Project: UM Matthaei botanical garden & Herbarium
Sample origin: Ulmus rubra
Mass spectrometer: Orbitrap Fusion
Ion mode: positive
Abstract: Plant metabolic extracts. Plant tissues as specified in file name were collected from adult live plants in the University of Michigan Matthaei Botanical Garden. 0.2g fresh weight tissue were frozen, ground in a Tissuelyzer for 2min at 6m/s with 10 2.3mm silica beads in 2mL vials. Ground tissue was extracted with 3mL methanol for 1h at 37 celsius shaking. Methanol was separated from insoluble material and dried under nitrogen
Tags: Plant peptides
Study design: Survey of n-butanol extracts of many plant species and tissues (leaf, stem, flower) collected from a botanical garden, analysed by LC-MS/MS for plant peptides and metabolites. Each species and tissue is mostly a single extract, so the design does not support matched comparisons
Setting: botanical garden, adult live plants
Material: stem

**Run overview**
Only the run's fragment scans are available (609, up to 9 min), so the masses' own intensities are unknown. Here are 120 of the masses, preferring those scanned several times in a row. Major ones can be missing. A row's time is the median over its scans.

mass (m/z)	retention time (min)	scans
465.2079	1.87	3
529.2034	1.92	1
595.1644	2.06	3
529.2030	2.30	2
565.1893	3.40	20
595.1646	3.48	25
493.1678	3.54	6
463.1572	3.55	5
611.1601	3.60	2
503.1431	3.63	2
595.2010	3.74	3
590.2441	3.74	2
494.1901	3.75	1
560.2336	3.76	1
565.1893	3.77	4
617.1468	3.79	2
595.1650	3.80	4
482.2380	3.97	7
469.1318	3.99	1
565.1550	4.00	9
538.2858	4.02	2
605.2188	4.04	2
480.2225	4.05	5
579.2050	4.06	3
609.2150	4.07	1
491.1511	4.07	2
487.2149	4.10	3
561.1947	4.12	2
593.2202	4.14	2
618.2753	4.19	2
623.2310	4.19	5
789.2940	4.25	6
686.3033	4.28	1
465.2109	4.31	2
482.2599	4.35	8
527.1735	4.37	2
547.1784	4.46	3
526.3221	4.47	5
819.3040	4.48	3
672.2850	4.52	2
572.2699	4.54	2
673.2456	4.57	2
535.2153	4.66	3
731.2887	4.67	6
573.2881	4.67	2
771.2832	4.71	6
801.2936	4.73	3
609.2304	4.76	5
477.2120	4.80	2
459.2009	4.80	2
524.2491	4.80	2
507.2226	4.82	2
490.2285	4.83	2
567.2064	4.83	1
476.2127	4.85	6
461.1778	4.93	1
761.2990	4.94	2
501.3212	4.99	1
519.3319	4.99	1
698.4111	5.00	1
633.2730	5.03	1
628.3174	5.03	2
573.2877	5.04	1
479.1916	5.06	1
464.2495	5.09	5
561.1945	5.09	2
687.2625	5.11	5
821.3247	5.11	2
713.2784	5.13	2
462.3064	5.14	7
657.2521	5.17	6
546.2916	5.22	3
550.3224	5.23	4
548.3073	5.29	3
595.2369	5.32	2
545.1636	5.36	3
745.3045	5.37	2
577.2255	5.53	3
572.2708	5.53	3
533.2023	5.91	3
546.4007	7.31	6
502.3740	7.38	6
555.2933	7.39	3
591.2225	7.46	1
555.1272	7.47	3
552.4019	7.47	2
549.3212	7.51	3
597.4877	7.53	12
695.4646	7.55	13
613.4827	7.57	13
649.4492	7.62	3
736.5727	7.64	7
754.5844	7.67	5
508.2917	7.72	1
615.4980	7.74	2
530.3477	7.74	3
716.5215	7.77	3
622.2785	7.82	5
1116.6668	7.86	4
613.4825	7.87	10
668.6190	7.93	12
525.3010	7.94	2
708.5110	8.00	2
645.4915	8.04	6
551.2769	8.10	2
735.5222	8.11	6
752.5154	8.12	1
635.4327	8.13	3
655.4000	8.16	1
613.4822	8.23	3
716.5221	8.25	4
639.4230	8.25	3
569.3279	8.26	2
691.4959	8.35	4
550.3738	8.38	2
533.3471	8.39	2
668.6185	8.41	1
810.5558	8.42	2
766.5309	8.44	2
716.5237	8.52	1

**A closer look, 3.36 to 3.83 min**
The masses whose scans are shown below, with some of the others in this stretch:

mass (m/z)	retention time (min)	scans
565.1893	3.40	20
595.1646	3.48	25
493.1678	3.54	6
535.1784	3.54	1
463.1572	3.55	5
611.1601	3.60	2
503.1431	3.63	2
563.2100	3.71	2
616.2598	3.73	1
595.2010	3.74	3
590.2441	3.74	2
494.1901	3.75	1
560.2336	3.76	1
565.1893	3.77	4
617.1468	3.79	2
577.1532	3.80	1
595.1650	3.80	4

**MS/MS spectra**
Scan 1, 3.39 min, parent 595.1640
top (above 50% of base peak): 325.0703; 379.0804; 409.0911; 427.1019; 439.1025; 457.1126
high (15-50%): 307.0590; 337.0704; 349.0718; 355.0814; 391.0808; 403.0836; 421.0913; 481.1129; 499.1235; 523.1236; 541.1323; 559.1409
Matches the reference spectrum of Vicenin 2. Formula C27H30O15, ion [M+H]+, structure O=c1cc(-c2ccc(O)cc2)oc2c(C3OC(CO)C(O)C(O)C3O)c(O)c(C3OC(CO)C(O)C(O)C3O)c(O)c12.
Peak formulas, by exact mass:
307.0590 C18H11O5+
325.0703 C18H13O6+
337.0704 C19H13O6+
355.0814 C19H15O7+
427.1019 C22H19O9+
457.1126 C23H21O10+
481.1129 C25H21O10+
499.1235 C25H23O11+
523.1236 C27H23O11+
541.1323 C27H25O12+ (3 H2O lost)

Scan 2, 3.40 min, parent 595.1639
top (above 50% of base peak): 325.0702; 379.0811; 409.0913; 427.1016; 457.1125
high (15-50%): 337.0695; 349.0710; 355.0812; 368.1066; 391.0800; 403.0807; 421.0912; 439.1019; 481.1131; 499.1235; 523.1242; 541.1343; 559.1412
Level 2: Vicenin 2 | C27H30O15 | [M+H]+ | O=c1cc(-c2ccc(O)cc2)oc2c(C3OC(CO)C(O)C(O)C3O)c(O)c(C3OC(CO)C(O)C(O)C3O)c(O)c12 No standard was run, so an isomer is possible.
Peak formulas, by exact mass:
325.0702 C18H13O6+
337.0695 C19H13O6+
355.0812 C19H15O7+
427.1016 C22H19O9+
457.1125 C23H21O10+
481.1131 C25H21O10+
499.1235 C25H23O11+
523.1242 C27H23O11+
541.1343 C27H25O12+ (3 H2O lost)

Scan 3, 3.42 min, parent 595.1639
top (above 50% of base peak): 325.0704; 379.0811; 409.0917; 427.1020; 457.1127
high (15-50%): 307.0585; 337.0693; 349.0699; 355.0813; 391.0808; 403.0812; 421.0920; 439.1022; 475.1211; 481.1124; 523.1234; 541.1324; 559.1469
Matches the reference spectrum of Vicenin 2. Formula C27H30O15, ion [M+H]+, structure O=c1cc(-c2ccc(O)cc2)oc2c(C3OC(CO)C(O)C(O)C3O)c(O)c(C3OC(CO)C(O)C(O)C3O)c(O)c12.
Peak formulas, by exact mass:
325.0704 C18H13O6+
337.0693 C19H13O6+
355.0813 C19H15O7+
427.1020 C22H19O9+
457.1127 C23H21O10+
481.1124 C25H21O10+
523.1234 C27H23O11+
541.1324 C27H25O12+ (3 H2O lost)
559.1469 C27H27O13+ (2 H2O lost)

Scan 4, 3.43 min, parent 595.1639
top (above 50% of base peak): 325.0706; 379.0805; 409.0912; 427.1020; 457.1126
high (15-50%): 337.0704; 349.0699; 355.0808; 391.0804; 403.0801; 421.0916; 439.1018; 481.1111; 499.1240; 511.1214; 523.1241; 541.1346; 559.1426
C27H30O15, seen as [M+H]+. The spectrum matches Vicenin 2, O=c1cc(-c2ccc(O)cc2)oc2c(C3OC(CO)C(O)C(O)C3O)c(O)c(C3OC(CO)C(O)C(O)C3O)c(O)c12 (MSI level 2).
Peak formulas, by exact mass:
325.0706 C18H13O6+
337.0704 C19H13O6+
355.0808 C19H15O7+
427.1020 C22H19O9+
457.1126 C23H21O10+
481.1111 C25H21O10+
499.1240 C25H23O11+
511.1214 C26H23O11+
523.1241 C27H23O11+
541.1346 C27H25O12+ (3 H2O lost)
559.1426 C27H27O13+ (2 H2O lost)

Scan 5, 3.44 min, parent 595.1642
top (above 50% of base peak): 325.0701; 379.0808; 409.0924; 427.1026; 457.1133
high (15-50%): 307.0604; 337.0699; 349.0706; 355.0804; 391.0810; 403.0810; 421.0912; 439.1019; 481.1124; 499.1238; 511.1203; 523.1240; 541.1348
C27H30O15, seen as [M+H]+. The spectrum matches Vicenin 2, O1C(CO)C(O)C(O)C(O)C1c1c(O)c(C2OC(CO)C(O)C(O)C2O)c2oc(-c3ccc(O)cc3)cc(=O)c2c1O (MSI level 2).
Peak formulas, by exact mass:
307.0604 C18H11O5+
325.0701 C18H13O6+
337.0699 C19H13O6+
355.0804 C19H15O7+
427.1026 C22H19O9+
457.1133 C23H21O10+
481.1124 C25H21O10+
499.1238 C25H23O11+
523.1240 C27H23O11+
541.1348 C27H25O12+ (3 H2O lost)

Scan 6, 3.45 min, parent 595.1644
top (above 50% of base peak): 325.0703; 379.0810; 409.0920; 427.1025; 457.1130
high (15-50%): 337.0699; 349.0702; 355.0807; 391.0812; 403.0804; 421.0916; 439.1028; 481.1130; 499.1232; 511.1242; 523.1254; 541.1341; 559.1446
Vicenin 2, C27H30O15, [M+H]+, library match (level 2). SMILES O=c1cc(-c2ccc(O)cc2)oc2c(C3OC(CO)C(O)C(O)C3O)c(O)c(C3OC(CO)C(O)C(O)C3O)c(O)c12 Stereochemistry is not determined.
Peak formulas, by exact mass:
325.0703 C18H13O6+
337.0699 C19H13O6+
355.0807 C19H15O7+
427.1025 C22H19O9+
457.1130 C23H21O10+
481.1130 C25H21O10+
499.1232 C25H23O11+
511.1242 C26H23O11+
523.1254 C27H23O11+
541.1341 C27H25O12+ (3 H2O lost)
559.1446 C27H27O13+ (2 H2O lost)

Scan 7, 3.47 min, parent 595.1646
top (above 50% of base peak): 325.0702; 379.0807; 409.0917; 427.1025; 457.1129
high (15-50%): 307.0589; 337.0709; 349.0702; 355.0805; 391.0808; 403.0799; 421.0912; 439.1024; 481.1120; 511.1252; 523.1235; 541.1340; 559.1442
Vicenin 2, C27H30O15, [M+H]+, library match (level 2). SMILES O=c1cc(-c2ccc(O)cc2)oc2c(C3OC(CO)C(O)C(O)C3O)c(O)c(C3OC(CO)C(O)C(O)C3O)c(O)c12.
Peak formulas, by exact mass:
307.0589 C18H11O5+
325.0702 C18H13O6+
337.0709 C19H13O6+
355.0805 C19H15O7+
427.1025 C22H19O9+
457.1129 C23H21O10+
481.1120 C25H21O10+
511.1252 C26H23O11+
523.1235 C27H23O11+
541.1340 C27H25O12+ (3 H2O lost)
559.1442 C27H27O13+ (2 H2O lost)

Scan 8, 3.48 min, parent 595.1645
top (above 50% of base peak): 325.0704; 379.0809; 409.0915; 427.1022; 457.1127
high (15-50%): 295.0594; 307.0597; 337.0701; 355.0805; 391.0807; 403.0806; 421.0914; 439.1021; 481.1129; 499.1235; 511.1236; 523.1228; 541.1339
C27H30O15, seen as [M+H]+. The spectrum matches Vicenin 2, c12c(O)c(C3OC(CO)C(O)C(O)C3O)c(O)c(C3OC(CO)C(O)C(O)C3O)c1oc(-c1ccc(O)cc1)cc2=O (MSI level 2).
Peak formulas, by exact mass:
295.0594 C17H11O5+
307.0597 C18H11O5+
325.0704 C18H13O6+
337.0701 C19H13O6+
355.0805 C19H15O7+
427.1022 C22H19O9+
457.1127 C23H21O10+
481.1129 C25H21O10+
499.1235 C25H23O11+
511.1236 C26H23O11+
523.1228 C27H23O11+
541.1339 C27H25O12+ (3 H2O lost)

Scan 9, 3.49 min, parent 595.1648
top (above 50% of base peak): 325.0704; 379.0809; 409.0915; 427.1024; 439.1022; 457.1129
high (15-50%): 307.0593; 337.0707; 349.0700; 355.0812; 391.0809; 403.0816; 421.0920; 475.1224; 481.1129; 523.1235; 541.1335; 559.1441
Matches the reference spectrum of Vicenin 2. Formula C27H30O15, ion [M+H]+, structure O=c1cc(-c2ccc(O)cc2)oc2c(C3OC(CO)C(O)C(O)C3O)c(O)c(C3OC(CO)C(O)C(O)C3O)c(O)c12.
Peak formulas, by exact mass:
307.0593 C18H11O5+
325.0704 C18H13O6+
337.0707 C19H13O6+
355.0812 C19H15O7+
427.1024 C22H19O9+
457.1129 C23H21O10+
481.1129 C25H21O10+
523.1235 C27H23O11+
541.1335 C27H25O12+ (3 H2O lost)
559.1441 C27H27O13+ (2 H2O lost)

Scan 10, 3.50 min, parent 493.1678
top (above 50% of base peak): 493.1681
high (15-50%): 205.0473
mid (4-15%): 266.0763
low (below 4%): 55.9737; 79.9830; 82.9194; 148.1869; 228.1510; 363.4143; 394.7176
C22H30NaO11+; most likely C22H30O11 as [M+Na]+. No structure assigned. This scan alone may not settle the call.
Peak formulas, by exact mass:
205.0473 C9H10NaO4+
266.0763 C11H15NaO6+•
493.1681 C22H30NaO11+ precursor
Structure candidates for C22H30O11 [M+Na]+, most likely first:
COc1cc(C(O)C(CO)Oc2c(OC)cc(C(O)C(O)CO)cc2OC)cc(OC)c1O (in silico), p=16%
not listed, p=84%

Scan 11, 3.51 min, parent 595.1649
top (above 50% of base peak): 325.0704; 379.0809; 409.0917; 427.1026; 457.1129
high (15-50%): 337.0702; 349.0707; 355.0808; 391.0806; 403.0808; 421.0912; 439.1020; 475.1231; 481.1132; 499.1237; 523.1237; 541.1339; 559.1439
Neutral formula C27H30O15 ([M+H]+); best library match Vicenin 2, SMILES O=c1cc(-c2ccc(O)cc2)oc2c(C3OC(CO)C(O)C(O)C3O)c(O)c(C3OC(CO)C(O)C(O)C3O)c(O)c12. Regioisomers cannot be ruled out by MS2.
Peak formulas, by exact mass:
325.0704 C18H13O6+
337.0702 C19H13O6+
355.0808 C19H15O7+
427.1026 C22H19O9+
457.1129 C23H21O10+
481.1132 C25H21O10+
499.1237 C25H23O11+
523.1237 C27H23O11+
541.1339 C27H25O12+ (3 H2O lost)
559.1439 C27H27O13+ (2 H2O lost)

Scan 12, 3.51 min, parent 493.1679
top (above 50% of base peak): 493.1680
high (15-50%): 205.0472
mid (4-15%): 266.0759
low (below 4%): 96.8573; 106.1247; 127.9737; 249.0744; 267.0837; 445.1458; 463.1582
C22H30NaO11+; most likely C22H30O11 as [M+Na]+. No structure assigned.
Peak formulas, by exact mass:
205.0472 C9H10NaO4+
249.0744 C11H14NaO5+
266.0759 C11H15NaO6+•
267.0837 C11H16NaO6+
445.1458 C21H26NaO9+ (CH4O2 lost)
463.1582 C21H28NaO10+ (CH2O lost)
493.1680 C22H30NaO11+ precursor
Structure candidates for C22H30O11 [M+Na]+, most likely first:
COc1cc(C(O)C(CO)Oc2c(OC)cc(C(O)C(O)CO)cc2OC)cc(OC)c1O (in silico), p=18%
not listed, p=82%

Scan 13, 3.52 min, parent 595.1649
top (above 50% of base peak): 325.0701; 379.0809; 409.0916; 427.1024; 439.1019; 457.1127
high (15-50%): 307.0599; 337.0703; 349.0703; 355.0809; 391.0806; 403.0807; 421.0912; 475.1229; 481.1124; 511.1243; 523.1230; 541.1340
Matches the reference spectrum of Vicenin 2. Formula C27H30O15, ion [M+H]+, structure O=c1cc(-c2ccc(O)cc2)oc2c(C3OC(CO)C(O)C(O)C3O)c(O)c(C3OC(CO)C(O)C(O)C3O)c(O)c12.
Peak formulas, by exact mass:
307.0599 C18H11O5+
325.0701 C18H13O6+
337.0703 C19H13O6+
355.0809 C19H15O7+
427.1024 C22H19O9+
457.1127 C23H21O10+
481.1124 C25H21O10+
511.1243 C26H23O11+
523.1230 C27H23O11+
541.1340 C27H25O12+ (3 H2O lost)

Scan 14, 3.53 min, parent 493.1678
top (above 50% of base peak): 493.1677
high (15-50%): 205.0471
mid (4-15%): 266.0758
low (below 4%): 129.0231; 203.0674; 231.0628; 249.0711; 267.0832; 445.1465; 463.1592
C22H30NaO11+; most likely C22H30O11 as [M+Na]+. No structure assigned.
Peak formulas, by exact mass:
205.0471 C9H10NaO4+
231.0628 C11H12NaO4+
266.0758 C11H15NaO6+•
267.0832 C11H16NaO6+
445.1465 C21H26NaO9+ (CH4O2 lost)
463.1592 C21H28NaO10+ (CH2O lost)
493.1677 C22H30NaO11+ precursor
Structure candidates for C22H30O11 [M+Na]+, most likely first:
COc1cc(C(O)C(CO)Oc2c(OC)cc(C(O)C(O)CO)cc2OC)cc(OC)c1O (in silico), p=18%
not listed, p=82%

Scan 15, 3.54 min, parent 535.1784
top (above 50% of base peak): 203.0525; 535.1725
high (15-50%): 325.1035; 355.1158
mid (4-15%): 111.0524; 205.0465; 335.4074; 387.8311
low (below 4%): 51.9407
Precursor loses C6H12O6 to 355.1158. Tentative formulas, best first: C24H32NaO12+ 0.46. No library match.

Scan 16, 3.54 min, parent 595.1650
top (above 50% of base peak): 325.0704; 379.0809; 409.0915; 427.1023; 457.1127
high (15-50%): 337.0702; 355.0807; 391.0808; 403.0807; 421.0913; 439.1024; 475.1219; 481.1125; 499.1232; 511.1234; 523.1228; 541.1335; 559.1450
[M+H]+ of Vicenin 2 (C27H30O15); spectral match. O=c1cc(-c2ccc(O)cc2)oc2c(C3OC(CO)C(O)C(O)C3O)c(O)c(C3OC(CO)C(O)C(O)C3O)c(O)c12 Regioisomers cannot be ruled out by MS2.
Peak formulas, by exact mass:
325.0704 C18H13O6+
337.0702 C19H13O6+
355.0807 C19H15O7+
427.1023 C22H19O9+
457.1127 C23H21O10+
481.1125 C25H21O10+
499.1232 C25H23O11+
511.1234 C26H23O11+
523.1228 C27H23O11+
541.1335 C27H25O12+ (3 H2O lost)
559.1450 C27H27O13+ (2 H2O lost)

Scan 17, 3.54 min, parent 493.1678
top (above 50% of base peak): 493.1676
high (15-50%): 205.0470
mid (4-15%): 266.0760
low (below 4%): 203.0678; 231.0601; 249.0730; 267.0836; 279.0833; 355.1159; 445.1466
C22H30NaO11+; most likely C22H30O11 as [M+Na]+. No structure assigned.
Peak formulas, by exact mass:
205.0470 C9H10NaO4+
249.0730 C11H14NaO5+
266.0760 C11H15NaO6+•
267.0836 C11H16NaO6+
279.0833 C12H16NaO6+
445.1466 C21H26NaO9+ (CH4O2 lost)
493.1676 C22H30NaO11+ precursor
Structure candidates for C22H30O11 [M+Na]+, most likely first:
COc1cc(C(O)C(CO)Oc2c(OC)cc(C(O)C(O)CO)cc2OC)cc(OC)c1O (in silico), p=18%
not listed, p=82%

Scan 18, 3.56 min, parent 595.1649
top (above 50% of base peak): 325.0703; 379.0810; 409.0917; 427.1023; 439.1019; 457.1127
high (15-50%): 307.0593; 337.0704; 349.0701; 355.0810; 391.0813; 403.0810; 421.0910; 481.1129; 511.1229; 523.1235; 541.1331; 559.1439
[M+H]+, C27H30O15, O=c1cc(-c2ccc(O)cc2)oc2c(C3OC(CO)C(O)C(O)C3O)c(O)c(C3OC(CO)C(O)C(O)C3O)c(O)c12, Vicenin 2 [level 2].
Peak formulas, by exact mass:
307.0593 C18H11O5+
325.0703 C18H13O6+
337.0704 C19H13O6+
355.0810 C19H15O7+
427.1023 C22H19O9+
457.1127 C23H21O10+
481.1129 C25H21O10+
511.1229 C26H23O11+
523.1235 C27H23O11+
541.1331 C27H25O12+ (3 H2O lost)
559.1439 C27H27O13+ (2 H2O lost)

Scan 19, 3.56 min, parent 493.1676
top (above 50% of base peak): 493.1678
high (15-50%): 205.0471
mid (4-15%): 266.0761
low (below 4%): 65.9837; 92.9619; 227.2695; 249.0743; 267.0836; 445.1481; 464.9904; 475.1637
C22H30NaO11+; most likely C22H30O11 as [M+Na]+. No structure assigned.
Peak formulas, by exact mass:
205.0471 C9H10NaO4+
249.0743 C11H14NaO5+
266.0761 C11H15NaO6+•
267.0836 C11H16NaO6+
445.1481 C21H26NaO9+ (CH4O2 lost)
493.1678 C22H30NaO11+ precursor
Structure candidates for C22H30O11 [M+Na]+, most likely first:
COc1cc(C(O)C(CO)Oc2c(OC)cc(C(O)C(O)CO)cc2OC)cc(OC)c1O (in silico), p=18%
not listed, p=82%

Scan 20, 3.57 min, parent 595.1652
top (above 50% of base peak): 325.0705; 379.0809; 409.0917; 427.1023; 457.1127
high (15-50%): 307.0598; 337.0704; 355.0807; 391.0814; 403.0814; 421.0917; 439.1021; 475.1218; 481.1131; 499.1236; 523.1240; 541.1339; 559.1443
C27H30O15, seen as [M+H]+. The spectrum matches Vicenin 2, O=c1cc(-c2ccc(O)cc2)oc2c(C3OC(CO)C(O)C(O)C3O)c(O)c(C3OC(CO)C(O)C(O)C3O)c(O)c12 (MSI level 2).
Peak formulas, by exact mass:
307.0598 C18H11O5+
325.0705 C18H13O6+
337.0704 C19H13O6+
355.0807 C19H15O7+
427.1023 C22H19O9+
457.1127 C23H21O10+
481.1131 C25H21O10+
499.1236 C25H23O11+
523.1240 C27H23O11+
541.1339 C27H25O12+ (3 H2O lost)
559.1443 C27H27O13+ (2 H2O lost)

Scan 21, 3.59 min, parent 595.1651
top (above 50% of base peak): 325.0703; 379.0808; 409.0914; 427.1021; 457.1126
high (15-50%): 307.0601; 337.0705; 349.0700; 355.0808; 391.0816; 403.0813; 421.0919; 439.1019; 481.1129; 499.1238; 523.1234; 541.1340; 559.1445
Level 2: Vicenin 2 | C27H30O15 | [M+H]+ | O1C(CO)C(O)C(O)C(O)C1c1c(O)c(C2OC(CO)C(O)C(O)C2O)c2oc(-c3ccc(O)cc3)cc(=O)c2c1O.
Peak formulas, by exact mass:
307.0601 C18H11O5+
325.0703 C18H13O6+
337.0705 C19H13O6+
355.0808 C19H15O7+
427.1021 C22H19O9+
457.1126 C23H21O10+
481.1129 C25H21O10+
499.1238 C25H23O11+
523.1234 C27H23O11+
541.1340 C27H25O12+ (3 H2O lost)
559.1445 C27H27O13+ (2 H2O lost)

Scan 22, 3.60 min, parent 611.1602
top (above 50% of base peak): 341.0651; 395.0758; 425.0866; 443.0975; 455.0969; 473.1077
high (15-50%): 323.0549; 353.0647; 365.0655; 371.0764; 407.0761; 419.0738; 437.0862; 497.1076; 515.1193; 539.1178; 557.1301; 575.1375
The ion is C27H31O16+.
Peak formulas, by exact mass:
323.0549 C18H11O6+
341.0651 C18H13O7+
353.0647 C19H13O7+
371.0764 C19H15O8+
443.0975 C22H19O10+
473.1077 C23H21O11+
497.1076 C25H21O11+
515.1193 C25H23O12+
539.1178 C27H23O12+
557.1301 C27H25O13+ (3 H2O lost)
575.1375 C27H27O14+ (2 H2O lost)

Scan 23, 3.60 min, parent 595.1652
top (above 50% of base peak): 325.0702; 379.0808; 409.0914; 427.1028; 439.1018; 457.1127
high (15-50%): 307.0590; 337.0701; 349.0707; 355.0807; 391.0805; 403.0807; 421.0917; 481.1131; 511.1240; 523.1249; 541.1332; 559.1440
Level 2: Vicenin 2 | C27H30O15 | [M+H]+ | O=c1cc(-c2ccc(O)cc2)oc2c(C3OC(CO)C(O)C(O)C3O)c(O)c(C3OC(CO)C(O)C(O)C3O)c(O)c12.
Peak formulas, by exact mass:
307.0590 C18H11O5+
325.0702 C18H13O6+
337.0701 C19H13O6+
355.0807 C19H15O7+
427.1028 C22H19O9+
457.1127 C23H21O10+
481.1131 C25H21O10+
511.1240 C26H23O11+
523.1249 C27H23O11+
541.1332 C27H25O12+ (3 H2O lost)
559.1440 C27H27O13+ (2 H2O lost)

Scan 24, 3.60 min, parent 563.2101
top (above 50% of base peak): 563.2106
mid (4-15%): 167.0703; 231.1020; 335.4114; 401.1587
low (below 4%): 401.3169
The ion is C26H36NaO12+.
Peak formulas, by exact mass:
167.0703 C9H11O3+
231.1020 C14H15O3+
563.2106 C26H36NaO12+ precursor

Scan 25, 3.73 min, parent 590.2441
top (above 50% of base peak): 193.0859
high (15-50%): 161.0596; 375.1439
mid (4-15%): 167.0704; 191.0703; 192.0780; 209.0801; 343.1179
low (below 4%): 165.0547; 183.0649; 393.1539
C26H40NO14+; most likely C26H36O14 as [M+NH4]+. No structure assigned.
Peak formulas, by exact mass:
161.0596 C10H9O2+
167.0704 C9H11O3+
191.0703 C11H11O3+
192.0780 C11H12O3+•
193.0859 C11H13O3+
209.0801 C11H13O4+
Structure candidates for C26H36O14 [M+NH4]+, most likely first:
COc1cc(C(OC2OC(CO)C(O)C(O)C2O)C(CO)Oc2c(OC)cc(CO)cc2OC)cc(OC)c1O (in silico), p=9%
COc1cc(C(O)C(CO)Oc2c(OC)cc(COC3OC(CO)C(O)C(O)C3O)cc2OC)cc(OC)c1O (in silico), p=6%
not listed, p=85%

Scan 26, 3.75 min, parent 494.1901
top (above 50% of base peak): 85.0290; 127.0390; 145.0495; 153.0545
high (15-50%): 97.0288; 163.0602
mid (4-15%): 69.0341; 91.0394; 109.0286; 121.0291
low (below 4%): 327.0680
C20H32NO13+; most likely C20H28O13 as [M+NH4]+. No structure assigned.
Peak formulas, by exact mass:
69.0341 C4H5O+
85.0290 C4H5O2+
91.0394 C3H7O3+
97.0288 C5H5O2+
109.0286 C6H5O2+
121.0291 C7H5O2+
127.0390 C6H7O3+
145.0495 C6H9O4+
153.0545 C8H9O3+
163.0602 C6H11O5+
Structure candidates for C20H28O13 [M+NH4]+, most likely first:
COC(=O)c1ccc(OC2OC(CO)C(O)C(O)C2OC2OC(CO)C(O)C(O)C2O)cc1, p=9%
COC(=O)c1ccc(OC2OC(CO)C(OC3OC(CO)C(O)C(O)C3O)C(O)C2O)cc1, p=7%
COC(=O)c1ccccc1OC1OC(COC2OC(CO)C(O)C(O)C2O)C(O)C(O)C1O (in silico), p=7%
COC(=O)c1ccccc1OC1OC(CO)C(O)C(O)C1OC1OC(CO)C(O)C(O)C1O, p=4%
COC(=O)c1ccccc1OC1OC(CO)C(OC2OC(CO)C(O)C(O)C2O)C(O)C1O, p=3%
not listed, p=70%

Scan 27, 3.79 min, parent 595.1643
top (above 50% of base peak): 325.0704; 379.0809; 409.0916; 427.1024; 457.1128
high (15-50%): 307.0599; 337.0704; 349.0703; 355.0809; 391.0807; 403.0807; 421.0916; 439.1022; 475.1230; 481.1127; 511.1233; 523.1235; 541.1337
Neutral formula C27H30O15 ([M+H]+); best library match Vicenin 2, SMILES c1(-c2ccc(O)cc2)cc(=O)c2c(O)c(C3OC(CO)C(O)C(O)C3O)c(O)c(C3OC(CO)C(O)C(O)C3O)c2o1.
Peak formulas, by exact mass:
307.0599 C18H11O5+
325.0704 C18H13O6+
337.0704 C19H13O6+
355.0809 C19H15O7+
427.1024 C22H19O9+
457.1128 C23H21O10+
481.1127 C25H21O10+
511.1233 C26H23O11+
523.1235 C27H23O11+
541.1337 C27H25O12+ (3 H2O lost)

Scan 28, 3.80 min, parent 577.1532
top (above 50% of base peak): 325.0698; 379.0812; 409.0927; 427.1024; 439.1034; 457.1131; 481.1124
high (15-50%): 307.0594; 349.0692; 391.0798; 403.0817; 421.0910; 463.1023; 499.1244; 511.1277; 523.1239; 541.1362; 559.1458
Comes out with scan 27, and together they fit one molecule, C27H30O15, as [M+H]+ there and [M+H-H2O]+ here. So this ion is probably C27H29O14+.
Peak formulas, by exact mass:
307.0594 C18H11O5+
325.0698 C18H13O6+
349.0692 C20H13O6+
379.0812 C21H15O7+
409.0927 C22H17O8+
427.1024 C22H19O9+
439.1034 C23H19O9+
457.1131 C23H21O10+
463.1023 C25H19O9+
481.1124 C25H21O10+
499.1244 C25H23O11+ (C2H6O3 lost)
523.1239 C27H23O11+ (3 H2O lost)
541.1362 C27H25O12+ (2 H2O lost)
559.1458 C27H27O13+ (H2O lost)
Structure candidates for C27H30O15 [M+H-H2O]+, most likely first:
Vicenin 2, O=c1cc(-c2ccc(O)cc2)oc2c(C3OC(CO)C(O)C(O)C3O)c(O)c(C3OC(CO)C(O)C(O)C3O)c(O)c12, p=20%
O=c1c(-c2ccc(O)cc2)coc2c(C3OC(CO)C(O)C(O)C3O)c(O)c(C3OC(CO)C(O)C(O)C3O)c(O)c12, p=6%
not listed, p=74%

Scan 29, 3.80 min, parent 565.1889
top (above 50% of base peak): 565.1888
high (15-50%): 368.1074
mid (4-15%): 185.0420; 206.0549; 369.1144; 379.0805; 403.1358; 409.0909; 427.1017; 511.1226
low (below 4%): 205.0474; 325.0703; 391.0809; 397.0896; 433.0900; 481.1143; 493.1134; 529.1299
C25H34NaO13+; most likely C25H34O13 as [M+Na]+. No structure assigned.
Peak formulas, by exact mass:
185.0420 C6H10NaO5+
205.0474 C9H10NaO4+
206.0549 C9H11NaO4+•
325.0703 C16H14NaO6+
368.1074 C15H21NaO9+•
369.1144 C15H22NaO9+
403.1358 C19H24NaO8+
409.0909 C22H17O8+
427.1017 C22H19O9+
565.1888 C25H34NaO13+ precursor
Structure candidates for C25H34O13 [M+Na]+, most likely first:
COc1cc(C(O)C(CO)Oc2c(O)cc(CCCO)cc2OC2OC(CO)C(O)C(O)C2O)ccc1O, p=24%
not listed, p=76%

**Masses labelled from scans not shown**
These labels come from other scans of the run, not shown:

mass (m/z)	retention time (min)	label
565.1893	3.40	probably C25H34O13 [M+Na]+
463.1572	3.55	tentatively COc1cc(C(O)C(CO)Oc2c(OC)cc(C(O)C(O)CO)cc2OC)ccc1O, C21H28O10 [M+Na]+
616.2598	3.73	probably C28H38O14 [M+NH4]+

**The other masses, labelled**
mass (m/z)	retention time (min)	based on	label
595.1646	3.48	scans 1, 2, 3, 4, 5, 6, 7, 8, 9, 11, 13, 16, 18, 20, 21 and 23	putatively Vicenin 2, C27H30O15 [M+H]+
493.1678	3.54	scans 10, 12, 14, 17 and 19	probably C22H30O11 [M+Na]+
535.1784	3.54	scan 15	unassigned
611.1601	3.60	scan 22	C27H31O16+
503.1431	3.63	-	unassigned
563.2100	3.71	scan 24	C26H36NaO12+
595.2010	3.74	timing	probably [M+Na]+ of the molecule that gives 590.2441 (C26H36O14)
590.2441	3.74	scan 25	probably C26H36O14 [M+NH4]+
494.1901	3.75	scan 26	probably C20H28O13 [M+NH4]+
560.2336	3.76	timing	probably [M+NH4]+ of the molecule that gives 565.1893 (C25H34O13)
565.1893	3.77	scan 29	probably C25H34O13 [M+Na]+
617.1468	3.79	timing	probably [M+Na]+ of the molecule that gives 595.1650 (putatively Vicenin 2)
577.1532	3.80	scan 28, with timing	probably [M+H-H2O]+ of the molecule that gives 595.1650 (putatively Vicenin 2)
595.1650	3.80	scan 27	putatively Vicenin 2, C27H30O15 [M+H]+

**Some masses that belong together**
- At 3.74 min, 2 masses probably come from one molecule, C26H36O14: 590.2441 [M+NH4]+ and 595.2010 [M+Na]+.
- At 3.77 min, 2 masses probably come from one molecule, C25H34O13: 565.1893 [M+Na]+ and 560.2336 [M+NH4]+.
- At 3.80 min, 3 masses probably come from one molecule, putatively Vicenin 2 (C27H30O15): 595.1650 [M+H]+, 617.1468 [M+Na]+ and 577.1532 [M+H-H2O]+.